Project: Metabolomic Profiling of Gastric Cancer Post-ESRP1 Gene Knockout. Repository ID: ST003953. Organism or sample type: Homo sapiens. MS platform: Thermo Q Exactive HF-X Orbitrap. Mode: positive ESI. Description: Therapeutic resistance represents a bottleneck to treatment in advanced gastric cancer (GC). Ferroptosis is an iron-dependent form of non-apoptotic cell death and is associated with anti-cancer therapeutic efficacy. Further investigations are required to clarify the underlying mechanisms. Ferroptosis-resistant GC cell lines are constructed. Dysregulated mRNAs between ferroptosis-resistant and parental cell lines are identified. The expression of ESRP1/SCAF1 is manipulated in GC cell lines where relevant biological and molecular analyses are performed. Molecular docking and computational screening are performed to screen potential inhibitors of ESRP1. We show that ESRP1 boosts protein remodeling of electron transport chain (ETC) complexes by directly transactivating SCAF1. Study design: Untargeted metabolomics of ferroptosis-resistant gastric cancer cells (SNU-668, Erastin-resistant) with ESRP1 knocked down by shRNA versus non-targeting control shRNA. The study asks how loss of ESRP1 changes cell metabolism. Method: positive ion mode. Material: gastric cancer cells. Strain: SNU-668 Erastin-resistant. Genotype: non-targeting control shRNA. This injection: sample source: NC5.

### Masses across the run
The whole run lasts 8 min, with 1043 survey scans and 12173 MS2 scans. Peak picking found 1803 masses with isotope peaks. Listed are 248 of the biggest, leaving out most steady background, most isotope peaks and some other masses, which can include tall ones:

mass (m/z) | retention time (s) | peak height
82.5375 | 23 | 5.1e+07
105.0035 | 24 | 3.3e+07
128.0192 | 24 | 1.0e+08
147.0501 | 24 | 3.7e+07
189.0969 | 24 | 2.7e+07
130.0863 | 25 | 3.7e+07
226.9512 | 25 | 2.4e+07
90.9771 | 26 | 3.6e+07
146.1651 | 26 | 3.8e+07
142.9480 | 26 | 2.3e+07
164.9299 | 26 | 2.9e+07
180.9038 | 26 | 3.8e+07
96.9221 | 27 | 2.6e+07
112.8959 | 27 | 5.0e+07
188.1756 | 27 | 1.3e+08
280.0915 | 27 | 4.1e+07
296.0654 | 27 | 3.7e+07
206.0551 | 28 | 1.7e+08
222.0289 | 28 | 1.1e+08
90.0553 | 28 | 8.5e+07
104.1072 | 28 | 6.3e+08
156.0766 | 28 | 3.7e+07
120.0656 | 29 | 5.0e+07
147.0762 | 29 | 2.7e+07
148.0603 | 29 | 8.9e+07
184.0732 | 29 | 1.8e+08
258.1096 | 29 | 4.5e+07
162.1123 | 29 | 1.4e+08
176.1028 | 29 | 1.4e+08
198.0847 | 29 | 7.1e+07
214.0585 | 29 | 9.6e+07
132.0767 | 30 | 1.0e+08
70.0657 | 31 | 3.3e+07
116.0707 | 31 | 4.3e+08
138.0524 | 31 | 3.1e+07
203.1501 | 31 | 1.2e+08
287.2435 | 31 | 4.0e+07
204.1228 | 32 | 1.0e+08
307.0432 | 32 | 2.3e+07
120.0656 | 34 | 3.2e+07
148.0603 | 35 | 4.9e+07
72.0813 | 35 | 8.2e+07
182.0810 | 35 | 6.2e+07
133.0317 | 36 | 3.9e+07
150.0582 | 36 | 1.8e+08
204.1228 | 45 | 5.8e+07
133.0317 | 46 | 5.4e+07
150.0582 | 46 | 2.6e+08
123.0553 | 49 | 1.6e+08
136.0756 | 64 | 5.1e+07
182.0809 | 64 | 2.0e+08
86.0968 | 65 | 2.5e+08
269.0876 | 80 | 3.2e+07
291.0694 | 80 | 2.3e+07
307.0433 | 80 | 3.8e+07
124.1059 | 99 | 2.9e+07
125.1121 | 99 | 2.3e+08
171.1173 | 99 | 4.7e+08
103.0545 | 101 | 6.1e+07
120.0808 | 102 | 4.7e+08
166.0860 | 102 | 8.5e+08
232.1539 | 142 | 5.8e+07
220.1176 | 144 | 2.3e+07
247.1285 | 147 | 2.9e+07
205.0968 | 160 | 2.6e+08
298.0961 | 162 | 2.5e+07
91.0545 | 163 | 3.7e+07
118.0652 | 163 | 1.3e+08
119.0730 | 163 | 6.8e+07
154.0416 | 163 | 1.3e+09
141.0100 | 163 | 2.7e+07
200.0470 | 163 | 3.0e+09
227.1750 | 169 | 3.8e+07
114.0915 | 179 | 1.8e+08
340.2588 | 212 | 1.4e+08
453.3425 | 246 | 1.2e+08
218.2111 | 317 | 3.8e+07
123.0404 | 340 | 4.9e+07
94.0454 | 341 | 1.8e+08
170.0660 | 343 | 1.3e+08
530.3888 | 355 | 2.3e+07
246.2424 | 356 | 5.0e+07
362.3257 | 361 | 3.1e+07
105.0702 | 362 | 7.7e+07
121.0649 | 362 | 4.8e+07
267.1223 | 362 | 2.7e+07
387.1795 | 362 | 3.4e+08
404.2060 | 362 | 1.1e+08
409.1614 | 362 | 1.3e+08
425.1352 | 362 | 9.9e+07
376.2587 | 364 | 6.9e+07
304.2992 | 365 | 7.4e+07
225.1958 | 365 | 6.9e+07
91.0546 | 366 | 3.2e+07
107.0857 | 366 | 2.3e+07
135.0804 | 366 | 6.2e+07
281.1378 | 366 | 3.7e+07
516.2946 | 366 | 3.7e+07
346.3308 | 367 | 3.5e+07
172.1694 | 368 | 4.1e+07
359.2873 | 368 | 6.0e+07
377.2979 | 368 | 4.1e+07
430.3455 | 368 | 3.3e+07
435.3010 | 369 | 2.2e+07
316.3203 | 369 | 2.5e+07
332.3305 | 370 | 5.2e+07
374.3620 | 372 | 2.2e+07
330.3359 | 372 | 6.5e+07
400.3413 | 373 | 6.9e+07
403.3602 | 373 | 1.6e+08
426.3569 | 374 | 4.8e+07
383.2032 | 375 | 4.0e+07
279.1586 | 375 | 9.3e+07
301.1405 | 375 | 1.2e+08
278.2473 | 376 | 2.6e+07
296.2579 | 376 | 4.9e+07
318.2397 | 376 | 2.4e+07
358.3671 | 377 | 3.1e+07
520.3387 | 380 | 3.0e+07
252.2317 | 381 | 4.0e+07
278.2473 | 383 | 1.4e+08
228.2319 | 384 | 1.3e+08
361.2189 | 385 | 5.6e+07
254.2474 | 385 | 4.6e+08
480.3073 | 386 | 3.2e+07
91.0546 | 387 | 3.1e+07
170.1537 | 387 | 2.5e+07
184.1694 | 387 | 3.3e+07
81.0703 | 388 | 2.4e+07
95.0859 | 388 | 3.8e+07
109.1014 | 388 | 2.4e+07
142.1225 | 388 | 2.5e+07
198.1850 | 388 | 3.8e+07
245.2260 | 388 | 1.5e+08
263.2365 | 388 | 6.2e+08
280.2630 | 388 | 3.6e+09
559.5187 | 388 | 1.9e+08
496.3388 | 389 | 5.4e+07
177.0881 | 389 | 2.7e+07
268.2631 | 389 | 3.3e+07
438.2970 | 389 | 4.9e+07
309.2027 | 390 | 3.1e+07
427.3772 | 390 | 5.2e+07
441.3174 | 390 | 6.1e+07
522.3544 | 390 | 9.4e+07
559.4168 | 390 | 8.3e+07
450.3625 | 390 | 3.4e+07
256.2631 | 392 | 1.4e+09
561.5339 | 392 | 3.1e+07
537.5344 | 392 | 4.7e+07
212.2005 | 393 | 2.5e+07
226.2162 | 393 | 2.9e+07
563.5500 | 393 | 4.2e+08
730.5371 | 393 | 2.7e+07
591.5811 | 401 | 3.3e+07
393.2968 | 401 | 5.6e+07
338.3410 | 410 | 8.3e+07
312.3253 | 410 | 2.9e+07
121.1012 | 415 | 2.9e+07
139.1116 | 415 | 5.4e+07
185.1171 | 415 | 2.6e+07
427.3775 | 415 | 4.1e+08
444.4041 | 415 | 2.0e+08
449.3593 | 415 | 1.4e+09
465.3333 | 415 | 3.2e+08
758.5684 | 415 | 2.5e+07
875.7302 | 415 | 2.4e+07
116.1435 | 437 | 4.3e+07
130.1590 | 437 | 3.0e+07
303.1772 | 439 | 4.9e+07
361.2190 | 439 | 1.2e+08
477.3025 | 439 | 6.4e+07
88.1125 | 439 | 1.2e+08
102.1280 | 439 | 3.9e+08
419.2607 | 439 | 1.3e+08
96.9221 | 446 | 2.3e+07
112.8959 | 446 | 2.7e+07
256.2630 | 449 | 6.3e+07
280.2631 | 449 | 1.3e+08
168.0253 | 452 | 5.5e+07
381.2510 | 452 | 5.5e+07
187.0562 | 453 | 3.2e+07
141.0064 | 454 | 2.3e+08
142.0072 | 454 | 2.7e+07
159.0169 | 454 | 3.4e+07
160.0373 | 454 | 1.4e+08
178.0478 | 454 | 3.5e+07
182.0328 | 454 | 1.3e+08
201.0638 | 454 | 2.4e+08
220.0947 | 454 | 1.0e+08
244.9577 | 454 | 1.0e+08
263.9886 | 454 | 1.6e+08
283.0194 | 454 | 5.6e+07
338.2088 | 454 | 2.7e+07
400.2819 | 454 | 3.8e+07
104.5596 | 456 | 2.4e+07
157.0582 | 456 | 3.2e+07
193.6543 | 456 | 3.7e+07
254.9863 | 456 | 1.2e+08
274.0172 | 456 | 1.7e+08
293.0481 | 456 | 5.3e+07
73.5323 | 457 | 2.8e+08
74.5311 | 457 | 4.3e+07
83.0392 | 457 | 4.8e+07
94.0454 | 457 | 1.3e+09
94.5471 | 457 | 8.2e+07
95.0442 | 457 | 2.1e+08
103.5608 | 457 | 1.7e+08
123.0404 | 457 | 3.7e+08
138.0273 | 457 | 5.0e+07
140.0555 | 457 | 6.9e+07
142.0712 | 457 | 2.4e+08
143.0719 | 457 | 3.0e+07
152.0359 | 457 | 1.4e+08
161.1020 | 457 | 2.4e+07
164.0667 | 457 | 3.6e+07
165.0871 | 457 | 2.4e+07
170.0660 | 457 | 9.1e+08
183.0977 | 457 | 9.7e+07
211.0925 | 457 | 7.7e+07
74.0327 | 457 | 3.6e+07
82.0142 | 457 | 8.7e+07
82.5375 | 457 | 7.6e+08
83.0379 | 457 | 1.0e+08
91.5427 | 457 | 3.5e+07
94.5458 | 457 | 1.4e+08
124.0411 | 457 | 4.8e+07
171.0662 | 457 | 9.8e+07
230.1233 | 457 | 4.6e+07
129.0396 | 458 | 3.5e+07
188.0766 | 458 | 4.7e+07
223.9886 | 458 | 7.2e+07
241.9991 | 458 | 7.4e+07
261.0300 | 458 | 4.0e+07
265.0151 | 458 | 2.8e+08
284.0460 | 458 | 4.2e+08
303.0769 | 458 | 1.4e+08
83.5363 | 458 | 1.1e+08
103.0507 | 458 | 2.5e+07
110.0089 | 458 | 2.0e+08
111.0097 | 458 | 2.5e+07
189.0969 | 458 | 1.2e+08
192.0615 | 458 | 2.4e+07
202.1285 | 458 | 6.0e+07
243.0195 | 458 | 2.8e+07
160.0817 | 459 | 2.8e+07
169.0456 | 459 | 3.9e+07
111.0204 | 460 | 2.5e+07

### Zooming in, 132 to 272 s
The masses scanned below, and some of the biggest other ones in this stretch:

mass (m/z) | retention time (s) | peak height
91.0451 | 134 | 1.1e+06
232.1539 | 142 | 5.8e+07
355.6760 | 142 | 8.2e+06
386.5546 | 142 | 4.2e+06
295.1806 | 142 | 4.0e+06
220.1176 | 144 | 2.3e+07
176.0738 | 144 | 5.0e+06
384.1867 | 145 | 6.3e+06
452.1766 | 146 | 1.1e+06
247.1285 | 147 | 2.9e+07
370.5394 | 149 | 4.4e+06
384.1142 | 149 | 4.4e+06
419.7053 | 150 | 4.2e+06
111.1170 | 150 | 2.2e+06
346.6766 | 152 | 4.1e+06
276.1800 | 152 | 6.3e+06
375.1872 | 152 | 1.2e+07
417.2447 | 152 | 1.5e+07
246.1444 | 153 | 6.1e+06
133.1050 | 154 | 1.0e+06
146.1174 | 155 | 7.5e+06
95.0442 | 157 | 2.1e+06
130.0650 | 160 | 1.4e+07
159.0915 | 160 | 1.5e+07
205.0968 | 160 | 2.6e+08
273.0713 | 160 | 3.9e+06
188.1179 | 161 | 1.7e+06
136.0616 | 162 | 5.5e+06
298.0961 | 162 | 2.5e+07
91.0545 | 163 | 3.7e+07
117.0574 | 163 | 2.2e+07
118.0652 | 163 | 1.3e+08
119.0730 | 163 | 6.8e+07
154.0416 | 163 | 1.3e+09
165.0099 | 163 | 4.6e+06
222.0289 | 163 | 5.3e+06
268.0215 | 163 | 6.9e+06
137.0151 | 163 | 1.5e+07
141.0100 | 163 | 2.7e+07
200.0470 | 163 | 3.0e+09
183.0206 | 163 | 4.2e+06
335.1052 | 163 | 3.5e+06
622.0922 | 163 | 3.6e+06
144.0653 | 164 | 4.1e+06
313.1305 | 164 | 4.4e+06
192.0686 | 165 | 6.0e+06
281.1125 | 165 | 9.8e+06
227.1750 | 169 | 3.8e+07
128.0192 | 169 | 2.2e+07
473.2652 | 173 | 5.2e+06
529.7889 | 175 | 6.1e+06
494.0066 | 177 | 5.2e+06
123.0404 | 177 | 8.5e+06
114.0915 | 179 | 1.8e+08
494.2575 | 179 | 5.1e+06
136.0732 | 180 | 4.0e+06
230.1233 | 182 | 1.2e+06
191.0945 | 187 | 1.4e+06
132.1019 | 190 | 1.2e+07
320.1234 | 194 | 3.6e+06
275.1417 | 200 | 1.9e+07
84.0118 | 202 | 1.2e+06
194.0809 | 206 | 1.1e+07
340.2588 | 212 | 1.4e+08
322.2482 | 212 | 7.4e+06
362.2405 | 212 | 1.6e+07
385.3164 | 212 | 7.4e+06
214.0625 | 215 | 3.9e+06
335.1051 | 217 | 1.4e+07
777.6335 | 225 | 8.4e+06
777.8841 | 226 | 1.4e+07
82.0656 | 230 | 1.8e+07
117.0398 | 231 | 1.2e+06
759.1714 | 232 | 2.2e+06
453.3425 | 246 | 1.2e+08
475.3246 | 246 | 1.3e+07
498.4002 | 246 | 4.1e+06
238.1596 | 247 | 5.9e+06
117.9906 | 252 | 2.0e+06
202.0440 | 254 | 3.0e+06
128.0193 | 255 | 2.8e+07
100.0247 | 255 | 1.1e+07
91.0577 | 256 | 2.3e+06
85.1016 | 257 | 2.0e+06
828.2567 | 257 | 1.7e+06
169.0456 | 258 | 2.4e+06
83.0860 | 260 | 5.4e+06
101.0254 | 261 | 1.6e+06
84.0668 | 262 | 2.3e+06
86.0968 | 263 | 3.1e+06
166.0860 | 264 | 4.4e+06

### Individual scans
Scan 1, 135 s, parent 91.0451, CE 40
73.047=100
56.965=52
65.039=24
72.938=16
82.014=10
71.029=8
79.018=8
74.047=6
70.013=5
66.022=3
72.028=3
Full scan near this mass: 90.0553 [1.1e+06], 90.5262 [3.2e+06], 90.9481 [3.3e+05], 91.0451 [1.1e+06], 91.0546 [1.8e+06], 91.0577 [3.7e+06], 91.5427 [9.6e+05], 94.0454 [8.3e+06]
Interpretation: No confident match or formula. The spectrum may be mixed.

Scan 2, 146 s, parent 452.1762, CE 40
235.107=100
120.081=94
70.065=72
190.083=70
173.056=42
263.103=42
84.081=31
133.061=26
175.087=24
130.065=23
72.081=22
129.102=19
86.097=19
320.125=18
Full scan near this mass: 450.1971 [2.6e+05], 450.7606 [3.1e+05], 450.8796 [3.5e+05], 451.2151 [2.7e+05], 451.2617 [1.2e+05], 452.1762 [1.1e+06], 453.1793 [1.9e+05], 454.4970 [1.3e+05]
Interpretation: Small ions: 173.056 C6H9N2O4+, 130.065 C9H8N+, 129.102 C6H13N2O+, 120.081 C8H10N+, 86.097 C5H12N+, 70.065 C4H8N+.

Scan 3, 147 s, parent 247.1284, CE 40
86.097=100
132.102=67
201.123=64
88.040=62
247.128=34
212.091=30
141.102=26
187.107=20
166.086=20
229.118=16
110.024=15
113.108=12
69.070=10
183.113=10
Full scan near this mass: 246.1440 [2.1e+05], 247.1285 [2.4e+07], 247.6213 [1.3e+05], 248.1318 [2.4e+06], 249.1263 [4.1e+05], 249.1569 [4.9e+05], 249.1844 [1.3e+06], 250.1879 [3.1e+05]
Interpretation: Ion C10H19N2O5+, likely [M+H]+ of C10H18N2O5; structure open. Confidence 0.98. Class: Carboxylic acids and derivatives.
Peaks:
- 69.070 = C5H9+
- 86.097 = C5H12N+
- 88.040 = C3H6NO2+
- 110.024 = C5H4NO2+
- 113.108 = C6H13N2+
- 132.102 = C6H14NO2+
- 141.102 = C7H13N2O+
- 166.086 = C9H12NO2+
- 183.113 = C9H15N2O2+ (CH2O2 + H2O lost)
- 187.107 = C8H15N2O3+ (C2H4O2 lost)
- 201.123 = C9H17N2O3+ (CH2O2 lost)
- 212.091 = C10H14NO4+ (H2O + NH3 lost)
- 229.118 = C10H17N2O4+ (H2O lost)
- 247.128 = C10H19N2O5+ precursor
Possible structures for C10H18N2O5 [M+H]+ (probability):
- Asp-Ile, CCC(C)C(NC(=O)C(N)CC(=O)O)C(=O)O (0.23)
- aspartylleucine, CC(C)CC(NC(=O)C(N)CC(=O)O)C(=O)O (0.15)
- something else (0.62)

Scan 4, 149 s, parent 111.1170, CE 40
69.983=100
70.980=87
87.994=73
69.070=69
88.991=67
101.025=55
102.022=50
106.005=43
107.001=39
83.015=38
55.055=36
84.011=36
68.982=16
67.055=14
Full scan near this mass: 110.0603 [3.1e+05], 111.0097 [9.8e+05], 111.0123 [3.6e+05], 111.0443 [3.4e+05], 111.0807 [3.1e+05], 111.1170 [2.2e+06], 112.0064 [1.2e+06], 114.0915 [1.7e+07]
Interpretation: Ion formula C8H15+; adduct and structure open. Possibly formed in the source. Some main peaks are unassigned, so the spectrum may be mixed. The spectrum may be mixed.

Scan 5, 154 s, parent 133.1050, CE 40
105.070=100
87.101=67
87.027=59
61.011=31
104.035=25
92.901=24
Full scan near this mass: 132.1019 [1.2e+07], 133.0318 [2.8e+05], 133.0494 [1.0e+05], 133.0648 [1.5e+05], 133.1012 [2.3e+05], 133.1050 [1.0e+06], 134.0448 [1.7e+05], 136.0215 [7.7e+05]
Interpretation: Tentative composition C6H14NO2+. The selected precursor is its M+1 isotope peak.

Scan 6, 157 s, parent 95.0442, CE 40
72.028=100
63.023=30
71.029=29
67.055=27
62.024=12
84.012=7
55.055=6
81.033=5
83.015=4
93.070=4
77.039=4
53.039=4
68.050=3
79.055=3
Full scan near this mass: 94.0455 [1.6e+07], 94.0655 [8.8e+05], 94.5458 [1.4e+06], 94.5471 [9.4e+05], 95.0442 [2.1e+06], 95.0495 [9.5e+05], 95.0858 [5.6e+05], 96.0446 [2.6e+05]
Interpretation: Unknown. The spectrum may be mixed.

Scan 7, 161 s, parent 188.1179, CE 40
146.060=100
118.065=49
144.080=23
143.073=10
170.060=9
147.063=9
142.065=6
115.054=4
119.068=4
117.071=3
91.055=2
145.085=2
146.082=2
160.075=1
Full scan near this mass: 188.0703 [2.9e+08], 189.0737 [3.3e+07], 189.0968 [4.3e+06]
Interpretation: Small ions: 144.080 C10H10N+, 142.065 C10H8N+, 118.065 C8H8N+. The spectrum may be mixed.

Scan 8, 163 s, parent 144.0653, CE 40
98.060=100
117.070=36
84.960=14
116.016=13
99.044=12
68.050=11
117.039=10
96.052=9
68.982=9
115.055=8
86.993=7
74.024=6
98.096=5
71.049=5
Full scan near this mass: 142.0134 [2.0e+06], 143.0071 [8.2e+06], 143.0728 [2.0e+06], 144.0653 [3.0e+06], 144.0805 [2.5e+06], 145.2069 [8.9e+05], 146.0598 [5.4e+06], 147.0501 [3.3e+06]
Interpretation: Tentative composition C6H10NO3+. Possibly formed in the source. Confidence 0.87.
Peaks:
- 68.050 = C4H6N+ (C2H4O3 lost)
- 71.049 = C4H7O+ (C2H3NO2 lost)
- 74.024 = C2H4NO2+ (C4H6O lost)
- 98.060 = C5H8NO+ (CH2O2 lost)
- 99.044 = C5H7O2+ (CH3NO lost)

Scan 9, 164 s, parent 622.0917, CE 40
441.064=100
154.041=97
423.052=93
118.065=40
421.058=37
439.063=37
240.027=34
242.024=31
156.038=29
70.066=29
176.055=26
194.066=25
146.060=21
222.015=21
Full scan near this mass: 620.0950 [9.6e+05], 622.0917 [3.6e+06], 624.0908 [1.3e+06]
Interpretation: Small ions: 118.065 C8H8N+, 70.066 C4H8N+.

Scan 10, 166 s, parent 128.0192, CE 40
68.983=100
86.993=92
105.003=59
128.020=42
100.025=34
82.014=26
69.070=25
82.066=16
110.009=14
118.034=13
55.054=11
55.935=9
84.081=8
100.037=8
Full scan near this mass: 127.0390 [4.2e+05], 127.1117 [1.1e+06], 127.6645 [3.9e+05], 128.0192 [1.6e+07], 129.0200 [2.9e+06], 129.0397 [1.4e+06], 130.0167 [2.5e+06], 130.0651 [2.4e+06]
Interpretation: Likely magnesium adduct ion: MgC3H6NO3+. Confidence 0.82.

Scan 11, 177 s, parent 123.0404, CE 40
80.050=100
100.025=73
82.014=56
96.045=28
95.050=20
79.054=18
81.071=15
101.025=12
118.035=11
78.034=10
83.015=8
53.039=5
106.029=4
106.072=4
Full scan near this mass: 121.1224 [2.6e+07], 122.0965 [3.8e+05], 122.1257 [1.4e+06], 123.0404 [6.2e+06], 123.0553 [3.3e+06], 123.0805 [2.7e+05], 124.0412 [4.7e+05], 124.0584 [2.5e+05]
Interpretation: Likely magnesium adduct ion: MgC4H7N2O+. Confidence 0.75.

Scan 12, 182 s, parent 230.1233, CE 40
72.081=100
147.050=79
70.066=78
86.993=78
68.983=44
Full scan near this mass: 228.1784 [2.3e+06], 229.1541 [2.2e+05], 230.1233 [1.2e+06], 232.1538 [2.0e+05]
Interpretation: Tentative composition C7H20NO7+.

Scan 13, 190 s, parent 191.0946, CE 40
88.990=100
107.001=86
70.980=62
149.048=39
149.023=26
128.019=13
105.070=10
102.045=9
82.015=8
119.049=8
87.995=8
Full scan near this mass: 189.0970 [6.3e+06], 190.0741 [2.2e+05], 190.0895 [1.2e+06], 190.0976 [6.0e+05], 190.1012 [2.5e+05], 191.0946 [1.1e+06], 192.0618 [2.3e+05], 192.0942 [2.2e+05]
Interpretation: Mass differences fit C3H6 to 149.048.

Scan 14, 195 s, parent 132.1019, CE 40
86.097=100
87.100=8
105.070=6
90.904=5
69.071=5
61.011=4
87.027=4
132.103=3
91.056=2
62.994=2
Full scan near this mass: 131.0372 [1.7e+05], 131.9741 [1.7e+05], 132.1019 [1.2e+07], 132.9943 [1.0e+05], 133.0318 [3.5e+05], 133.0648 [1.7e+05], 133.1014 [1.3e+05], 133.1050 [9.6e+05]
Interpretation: Tentative composition C6H14NO2+. The call may need more than this one scan. Confidence 0.77.
Peaks:
- 69.071 = C5H9+ (CH5NO2 lost)
- 86.097 = C5H12N+ (CH2O2 lost)
- 132.103 = C6H14NO2+ precursor
Possible structures for C6H13NO2 [M+H]+ (probability):
- Leucine, CC(C)CC(N)C(=O)O (0.40)
- Isoleucine, CCC(C)C(N)C(=O)O (0.06)
- something else (0.54)

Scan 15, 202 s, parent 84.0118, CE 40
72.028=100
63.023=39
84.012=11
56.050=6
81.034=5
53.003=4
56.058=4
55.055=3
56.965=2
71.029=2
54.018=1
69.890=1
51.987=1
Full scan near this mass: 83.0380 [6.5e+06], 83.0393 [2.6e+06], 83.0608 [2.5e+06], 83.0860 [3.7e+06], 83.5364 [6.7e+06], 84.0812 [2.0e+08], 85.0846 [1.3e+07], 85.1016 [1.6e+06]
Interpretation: No annotation. The spectrum may be mixed.

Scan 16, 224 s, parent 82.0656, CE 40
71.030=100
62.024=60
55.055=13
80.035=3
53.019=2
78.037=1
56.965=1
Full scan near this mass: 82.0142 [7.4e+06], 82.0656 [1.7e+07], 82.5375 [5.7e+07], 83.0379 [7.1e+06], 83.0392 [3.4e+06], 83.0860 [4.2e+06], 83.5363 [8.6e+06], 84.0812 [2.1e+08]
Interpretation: Small ions: 55.055 C4H7+. The spectrum may be mixed.

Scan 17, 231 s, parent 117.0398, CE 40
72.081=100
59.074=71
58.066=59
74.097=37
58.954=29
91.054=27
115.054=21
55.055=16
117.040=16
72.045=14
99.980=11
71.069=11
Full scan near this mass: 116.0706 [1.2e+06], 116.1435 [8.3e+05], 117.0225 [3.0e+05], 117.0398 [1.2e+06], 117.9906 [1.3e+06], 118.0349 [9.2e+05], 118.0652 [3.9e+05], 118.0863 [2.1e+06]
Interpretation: No confident match or formula.

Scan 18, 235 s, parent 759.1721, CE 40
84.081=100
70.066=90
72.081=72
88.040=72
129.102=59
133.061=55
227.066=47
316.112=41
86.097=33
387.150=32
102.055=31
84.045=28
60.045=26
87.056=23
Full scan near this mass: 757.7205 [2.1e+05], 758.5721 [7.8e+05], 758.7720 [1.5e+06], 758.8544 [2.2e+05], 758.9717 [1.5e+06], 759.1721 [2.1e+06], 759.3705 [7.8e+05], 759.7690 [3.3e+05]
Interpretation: Small ions: 129.102 C6H13N2O+, 102.055 C4H8NO2+, 88.040 C3H6NO2+, 87.056 C3H7N2O+, 86.097 C5H12N+, 84.081 C5H10N+, 84.045 C4H6NO+, 72.081 C4H10N+, 70.066 C4H8N+. Candidate ion formulas, none certain: C30H35N2O21+, score 0.10. The spectrum may be mixed.

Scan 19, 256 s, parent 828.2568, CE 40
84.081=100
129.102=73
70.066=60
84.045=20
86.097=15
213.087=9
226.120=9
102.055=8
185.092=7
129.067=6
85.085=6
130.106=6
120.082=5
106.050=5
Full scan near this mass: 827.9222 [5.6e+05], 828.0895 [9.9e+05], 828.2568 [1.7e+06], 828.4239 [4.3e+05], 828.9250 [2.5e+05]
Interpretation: Small ions: 129.102 C6H13N2O+, 106.050 C3H8NO3+, 102.055 C4H8NO2+, 86.097 C5H12N+, 84.081 C5H10N+, 84.045 C4H6NO+, 70.066 C4H8N+. The spectrum may be mixed.

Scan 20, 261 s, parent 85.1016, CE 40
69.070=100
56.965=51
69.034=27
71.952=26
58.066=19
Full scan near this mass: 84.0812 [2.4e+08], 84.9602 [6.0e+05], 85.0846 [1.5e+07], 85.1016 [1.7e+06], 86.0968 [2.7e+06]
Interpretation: Small ions: 69.070 C5H9+. The spectrum may be mixed.

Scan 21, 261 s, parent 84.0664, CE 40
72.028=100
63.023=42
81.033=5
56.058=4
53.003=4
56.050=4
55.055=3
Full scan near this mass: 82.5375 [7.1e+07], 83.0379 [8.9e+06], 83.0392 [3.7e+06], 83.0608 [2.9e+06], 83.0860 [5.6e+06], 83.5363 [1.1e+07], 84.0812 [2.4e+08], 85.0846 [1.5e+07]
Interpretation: Unassigned. The spectrum may be mixed.

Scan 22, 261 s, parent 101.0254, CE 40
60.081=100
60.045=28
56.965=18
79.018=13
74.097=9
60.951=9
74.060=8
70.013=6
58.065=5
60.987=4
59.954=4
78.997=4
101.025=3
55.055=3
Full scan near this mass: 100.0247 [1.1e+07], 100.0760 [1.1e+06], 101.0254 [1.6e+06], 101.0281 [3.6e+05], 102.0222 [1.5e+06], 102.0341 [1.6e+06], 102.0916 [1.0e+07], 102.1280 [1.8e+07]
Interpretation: Not annotated. The spectrum may be mixed.

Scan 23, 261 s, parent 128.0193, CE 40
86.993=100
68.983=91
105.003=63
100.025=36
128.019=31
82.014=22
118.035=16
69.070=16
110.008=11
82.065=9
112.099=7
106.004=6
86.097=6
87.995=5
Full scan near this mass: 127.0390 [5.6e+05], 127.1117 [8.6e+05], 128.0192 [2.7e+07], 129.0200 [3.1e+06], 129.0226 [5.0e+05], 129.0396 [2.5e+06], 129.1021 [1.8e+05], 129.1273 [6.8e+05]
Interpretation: Likely magnesium adduct ion: MgC3H6NO3+. Confidence 0.82.

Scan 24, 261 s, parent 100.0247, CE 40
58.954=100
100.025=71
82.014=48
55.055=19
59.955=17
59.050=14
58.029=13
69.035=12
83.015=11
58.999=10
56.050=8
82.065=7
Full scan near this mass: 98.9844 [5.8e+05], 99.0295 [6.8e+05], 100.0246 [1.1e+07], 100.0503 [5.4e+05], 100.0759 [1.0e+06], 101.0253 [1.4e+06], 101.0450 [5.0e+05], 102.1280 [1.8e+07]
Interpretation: Mass differences fit H2O to 82.014.

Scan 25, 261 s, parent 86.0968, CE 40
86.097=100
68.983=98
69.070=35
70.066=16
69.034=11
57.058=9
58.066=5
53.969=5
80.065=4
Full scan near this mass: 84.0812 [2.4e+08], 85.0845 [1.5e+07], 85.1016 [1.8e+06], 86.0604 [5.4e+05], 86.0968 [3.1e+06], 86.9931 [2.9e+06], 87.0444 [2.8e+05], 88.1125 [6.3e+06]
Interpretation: Ion C5H12N+, likely [M+H]+ of C5H11N; structure open.

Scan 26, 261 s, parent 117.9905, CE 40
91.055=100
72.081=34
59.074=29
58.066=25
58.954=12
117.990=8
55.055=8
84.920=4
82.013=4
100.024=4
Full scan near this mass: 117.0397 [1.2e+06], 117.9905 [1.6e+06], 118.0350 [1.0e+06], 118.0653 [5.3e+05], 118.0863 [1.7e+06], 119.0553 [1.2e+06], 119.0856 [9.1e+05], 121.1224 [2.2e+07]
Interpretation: Unassigned. The spectrum may be mixed.

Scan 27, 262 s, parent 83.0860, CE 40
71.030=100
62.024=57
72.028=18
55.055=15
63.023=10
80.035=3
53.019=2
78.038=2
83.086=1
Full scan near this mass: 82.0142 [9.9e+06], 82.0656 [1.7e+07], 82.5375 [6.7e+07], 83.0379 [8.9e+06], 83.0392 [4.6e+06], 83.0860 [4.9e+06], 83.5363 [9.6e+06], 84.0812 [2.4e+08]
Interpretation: Small ions: 55.055 C4H7+. The spectrum may be mixed.

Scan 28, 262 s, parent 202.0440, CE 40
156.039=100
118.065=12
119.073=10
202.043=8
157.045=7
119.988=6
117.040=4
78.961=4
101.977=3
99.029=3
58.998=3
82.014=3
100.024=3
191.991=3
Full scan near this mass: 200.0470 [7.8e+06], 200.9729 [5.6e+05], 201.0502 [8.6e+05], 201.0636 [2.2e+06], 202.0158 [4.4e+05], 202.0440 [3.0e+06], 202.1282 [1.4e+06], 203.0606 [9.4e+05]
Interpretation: Ion formula C9H11ClNO2+; adduct and structure open. The selected precursor is its M+2 isotope peak.

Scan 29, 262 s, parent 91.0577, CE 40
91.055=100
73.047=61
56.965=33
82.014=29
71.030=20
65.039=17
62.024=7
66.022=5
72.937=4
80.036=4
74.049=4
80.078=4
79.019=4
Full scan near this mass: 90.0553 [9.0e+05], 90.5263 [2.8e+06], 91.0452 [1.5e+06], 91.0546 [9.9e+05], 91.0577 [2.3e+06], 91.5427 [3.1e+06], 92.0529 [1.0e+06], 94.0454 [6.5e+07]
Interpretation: Mass differences fit H2O to 73.047. The spectrum may be mixed.

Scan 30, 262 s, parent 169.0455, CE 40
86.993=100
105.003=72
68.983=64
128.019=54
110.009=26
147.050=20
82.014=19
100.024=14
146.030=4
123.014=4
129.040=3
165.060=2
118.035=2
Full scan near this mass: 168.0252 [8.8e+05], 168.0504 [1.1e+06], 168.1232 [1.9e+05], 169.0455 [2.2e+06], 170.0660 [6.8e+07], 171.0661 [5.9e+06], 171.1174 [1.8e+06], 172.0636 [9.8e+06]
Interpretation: Likely magnesium adduct ion: MgC5H9N2O3+. Confidence 0.87.

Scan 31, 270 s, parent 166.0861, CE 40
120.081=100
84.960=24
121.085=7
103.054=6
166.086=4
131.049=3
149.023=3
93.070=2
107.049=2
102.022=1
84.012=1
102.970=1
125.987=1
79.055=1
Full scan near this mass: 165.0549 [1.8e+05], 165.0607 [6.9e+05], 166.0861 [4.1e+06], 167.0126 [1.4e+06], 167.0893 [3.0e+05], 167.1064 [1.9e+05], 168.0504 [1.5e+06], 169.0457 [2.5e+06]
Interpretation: [M+H]+, C9H11NO2, NC(Cc1ccccc1)C(=O)O, Phenylalanine [level 2] Regioisomers cannot be ruled out by MS2. (Organic acids and derivatives / Carboxylic acids and derivatives).
Peaks:
- 79.055 = C6H7+ (C3H5NO2 lost)
- 93.070 = C7H9+ (C2H3NO2 lost)
- 103.054 = C8H7+ (CH5NO2 lost)
- 107.049 = C7H7O+ (C2H5NO lost)
- 120.081 = C8H10N+ (CH2O2 lost)
- 131.049 = C9H7O+ (H2O + NH3 lost)
- 166.086 = C9H12NO2+ precursor

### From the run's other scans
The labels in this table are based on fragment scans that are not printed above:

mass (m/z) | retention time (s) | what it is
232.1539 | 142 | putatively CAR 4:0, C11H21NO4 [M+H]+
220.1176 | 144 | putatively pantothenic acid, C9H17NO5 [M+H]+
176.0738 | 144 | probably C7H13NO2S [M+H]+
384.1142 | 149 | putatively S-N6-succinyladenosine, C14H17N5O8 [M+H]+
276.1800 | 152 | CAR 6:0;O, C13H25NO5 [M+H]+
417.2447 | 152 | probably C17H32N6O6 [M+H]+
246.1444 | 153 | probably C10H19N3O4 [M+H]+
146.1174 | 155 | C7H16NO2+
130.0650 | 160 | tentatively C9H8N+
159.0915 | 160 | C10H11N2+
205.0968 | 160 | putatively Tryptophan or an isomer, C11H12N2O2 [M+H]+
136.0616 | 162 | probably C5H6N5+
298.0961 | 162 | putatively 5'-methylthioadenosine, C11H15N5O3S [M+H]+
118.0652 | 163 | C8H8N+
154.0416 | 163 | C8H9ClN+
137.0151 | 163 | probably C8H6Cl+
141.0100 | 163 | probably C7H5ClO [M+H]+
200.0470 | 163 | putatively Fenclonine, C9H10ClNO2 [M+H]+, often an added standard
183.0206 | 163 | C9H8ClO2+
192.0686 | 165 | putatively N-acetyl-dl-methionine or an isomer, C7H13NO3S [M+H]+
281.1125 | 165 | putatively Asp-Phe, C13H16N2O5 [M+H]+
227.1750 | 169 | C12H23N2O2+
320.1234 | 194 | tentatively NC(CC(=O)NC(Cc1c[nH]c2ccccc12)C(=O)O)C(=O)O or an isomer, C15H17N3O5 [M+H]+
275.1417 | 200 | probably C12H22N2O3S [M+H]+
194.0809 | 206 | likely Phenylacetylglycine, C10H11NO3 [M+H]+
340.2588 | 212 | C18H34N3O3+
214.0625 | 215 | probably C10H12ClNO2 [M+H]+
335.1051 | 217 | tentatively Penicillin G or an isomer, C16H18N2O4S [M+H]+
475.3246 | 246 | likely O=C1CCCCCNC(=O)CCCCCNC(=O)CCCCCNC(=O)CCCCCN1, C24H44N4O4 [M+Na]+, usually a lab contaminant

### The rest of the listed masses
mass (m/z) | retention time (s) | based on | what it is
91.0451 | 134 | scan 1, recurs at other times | unassigned (perhaps background, or a peak's tail)
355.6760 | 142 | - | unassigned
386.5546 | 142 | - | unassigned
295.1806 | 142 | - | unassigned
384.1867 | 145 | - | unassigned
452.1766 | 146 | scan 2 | unassigned
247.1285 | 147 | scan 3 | probably C10H18N2O5 [M+H]+
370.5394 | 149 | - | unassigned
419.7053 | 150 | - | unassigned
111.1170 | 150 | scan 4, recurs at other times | probably C8H15+ (the spectrum may be mixed) (perhaps background, or a peak's tail)
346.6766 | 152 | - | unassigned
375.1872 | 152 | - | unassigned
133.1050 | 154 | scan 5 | perhaps an isotope peak of C6H14NO2+
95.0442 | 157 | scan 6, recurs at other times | unassigned (perhaps background, or a peak's tail)
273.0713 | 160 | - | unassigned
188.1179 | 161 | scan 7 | unassigned
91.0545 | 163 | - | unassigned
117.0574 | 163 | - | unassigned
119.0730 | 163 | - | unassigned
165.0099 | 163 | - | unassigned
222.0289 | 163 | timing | probably [M+Na]+ of the molecule that gives 200.0470 (putatively Fenclonine), often an added standard
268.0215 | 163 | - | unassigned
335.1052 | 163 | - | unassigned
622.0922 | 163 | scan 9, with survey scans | probably an isotope peak of 620.0952
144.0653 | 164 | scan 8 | tentatively C6H10NO3+
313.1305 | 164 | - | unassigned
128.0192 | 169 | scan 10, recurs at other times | probably a magnesium adduct ion (perhaps background, or a peak's tail)
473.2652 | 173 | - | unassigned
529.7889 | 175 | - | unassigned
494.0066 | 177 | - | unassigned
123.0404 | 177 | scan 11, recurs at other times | probably a magnesium adduct ion (perhaps background, or a peak's tail)
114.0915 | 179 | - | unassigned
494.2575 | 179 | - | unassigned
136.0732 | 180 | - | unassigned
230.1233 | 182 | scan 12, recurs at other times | tentatively C7H20NO7+ (perhaps background, or a peak's tail)
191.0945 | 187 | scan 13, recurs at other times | unassigned (perhaps background, or a peak's tail)
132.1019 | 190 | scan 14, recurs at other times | tentatively C6H14NO2+ (perhaps background, or a peak's tail)
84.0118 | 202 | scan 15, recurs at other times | unassigned (perhaps background, or a peak's tail)
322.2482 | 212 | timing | probably [M+H-H2O]+ of the molecule that gives 340.2588 (C18H33N3O3)
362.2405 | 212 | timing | probably [M+Na]+ of the molecule that gives 340.2588 (C18H33N3O3)
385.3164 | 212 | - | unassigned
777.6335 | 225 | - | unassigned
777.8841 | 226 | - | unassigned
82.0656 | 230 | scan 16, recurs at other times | unassigned (perhaps background, or a peak's tail)
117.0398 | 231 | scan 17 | unassigned
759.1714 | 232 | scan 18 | unassigned
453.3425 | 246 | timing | probably [M+H]+ of the molecule that gives 475.3246 (likely O=C1CCCCCNC(=O)CCCCCNC(=O)CCCCCNC(=O)CCCCCN1), usually a lab contaminant
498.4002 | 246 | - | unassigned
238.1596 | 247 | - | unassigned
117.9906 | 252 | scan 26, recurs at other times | unassigned (perhaps background, or a peak's tail)
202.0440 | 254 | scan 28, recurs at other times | perhaps an isotope peak of C9H11ClNO2+ (perhaps background, or a peak's tail)
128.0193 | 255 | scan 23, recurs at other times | probably a magnesium adduct ion (perhaps background, or a peak's tail)
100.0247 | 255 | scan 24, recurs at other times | unassigned (perhaps background, or a peak's tail)
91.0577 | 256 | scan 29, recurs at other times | unassigned (perhaps background, or a peak's tail)
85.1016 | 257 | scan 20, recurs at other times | unassigned (perhaps background, or a peak's tail)
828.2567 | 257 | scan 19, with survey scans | probably an isotope peak of 827.9214
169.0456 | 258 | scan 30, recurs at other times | probably a magnesium adduct ion (perhaps background, or a peak's tail)
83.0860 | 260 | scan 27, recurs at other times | unassigned (perhaps background, or a peak's tail)
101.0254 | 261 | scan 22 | unassigned
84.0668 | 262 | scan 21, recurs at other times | unassigned (perhaps background, or a peak's tail)
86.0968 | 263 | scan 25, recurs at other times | probably C5H11N [M+H]+ (perhaps background, or a peak's tail)
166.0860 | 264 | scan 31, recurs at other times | putatively Phenylalanine, C9H11NO2 [M+H]+ (perhaps background, or a peak's tail)

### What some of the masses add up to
- At 163 s, 2 masses probably come from one molecule, putatively Fenclonine (C9H10ClNO2), often an added standard: 200.0470 [M+H]+ and 222.0289 [M+Na]+.
- At 212 s, 3 masses probably come from one molecule, C18H33N3O3: 340.2588 [M+H]+, 362.2405 [M+Na]+ and 322.2482 [M+H-H2O]+.
- At 246 s, 2 masses probably come from one molecule, likely O=C1CCCCCNC(=O)CCCCCNC(=O)CCCCCNC(=O)CCCCCN1 (C24H44N4O4), usually a lab contaminant: 475.3246 [M+Na]+ and 453.3425 [M+H]+.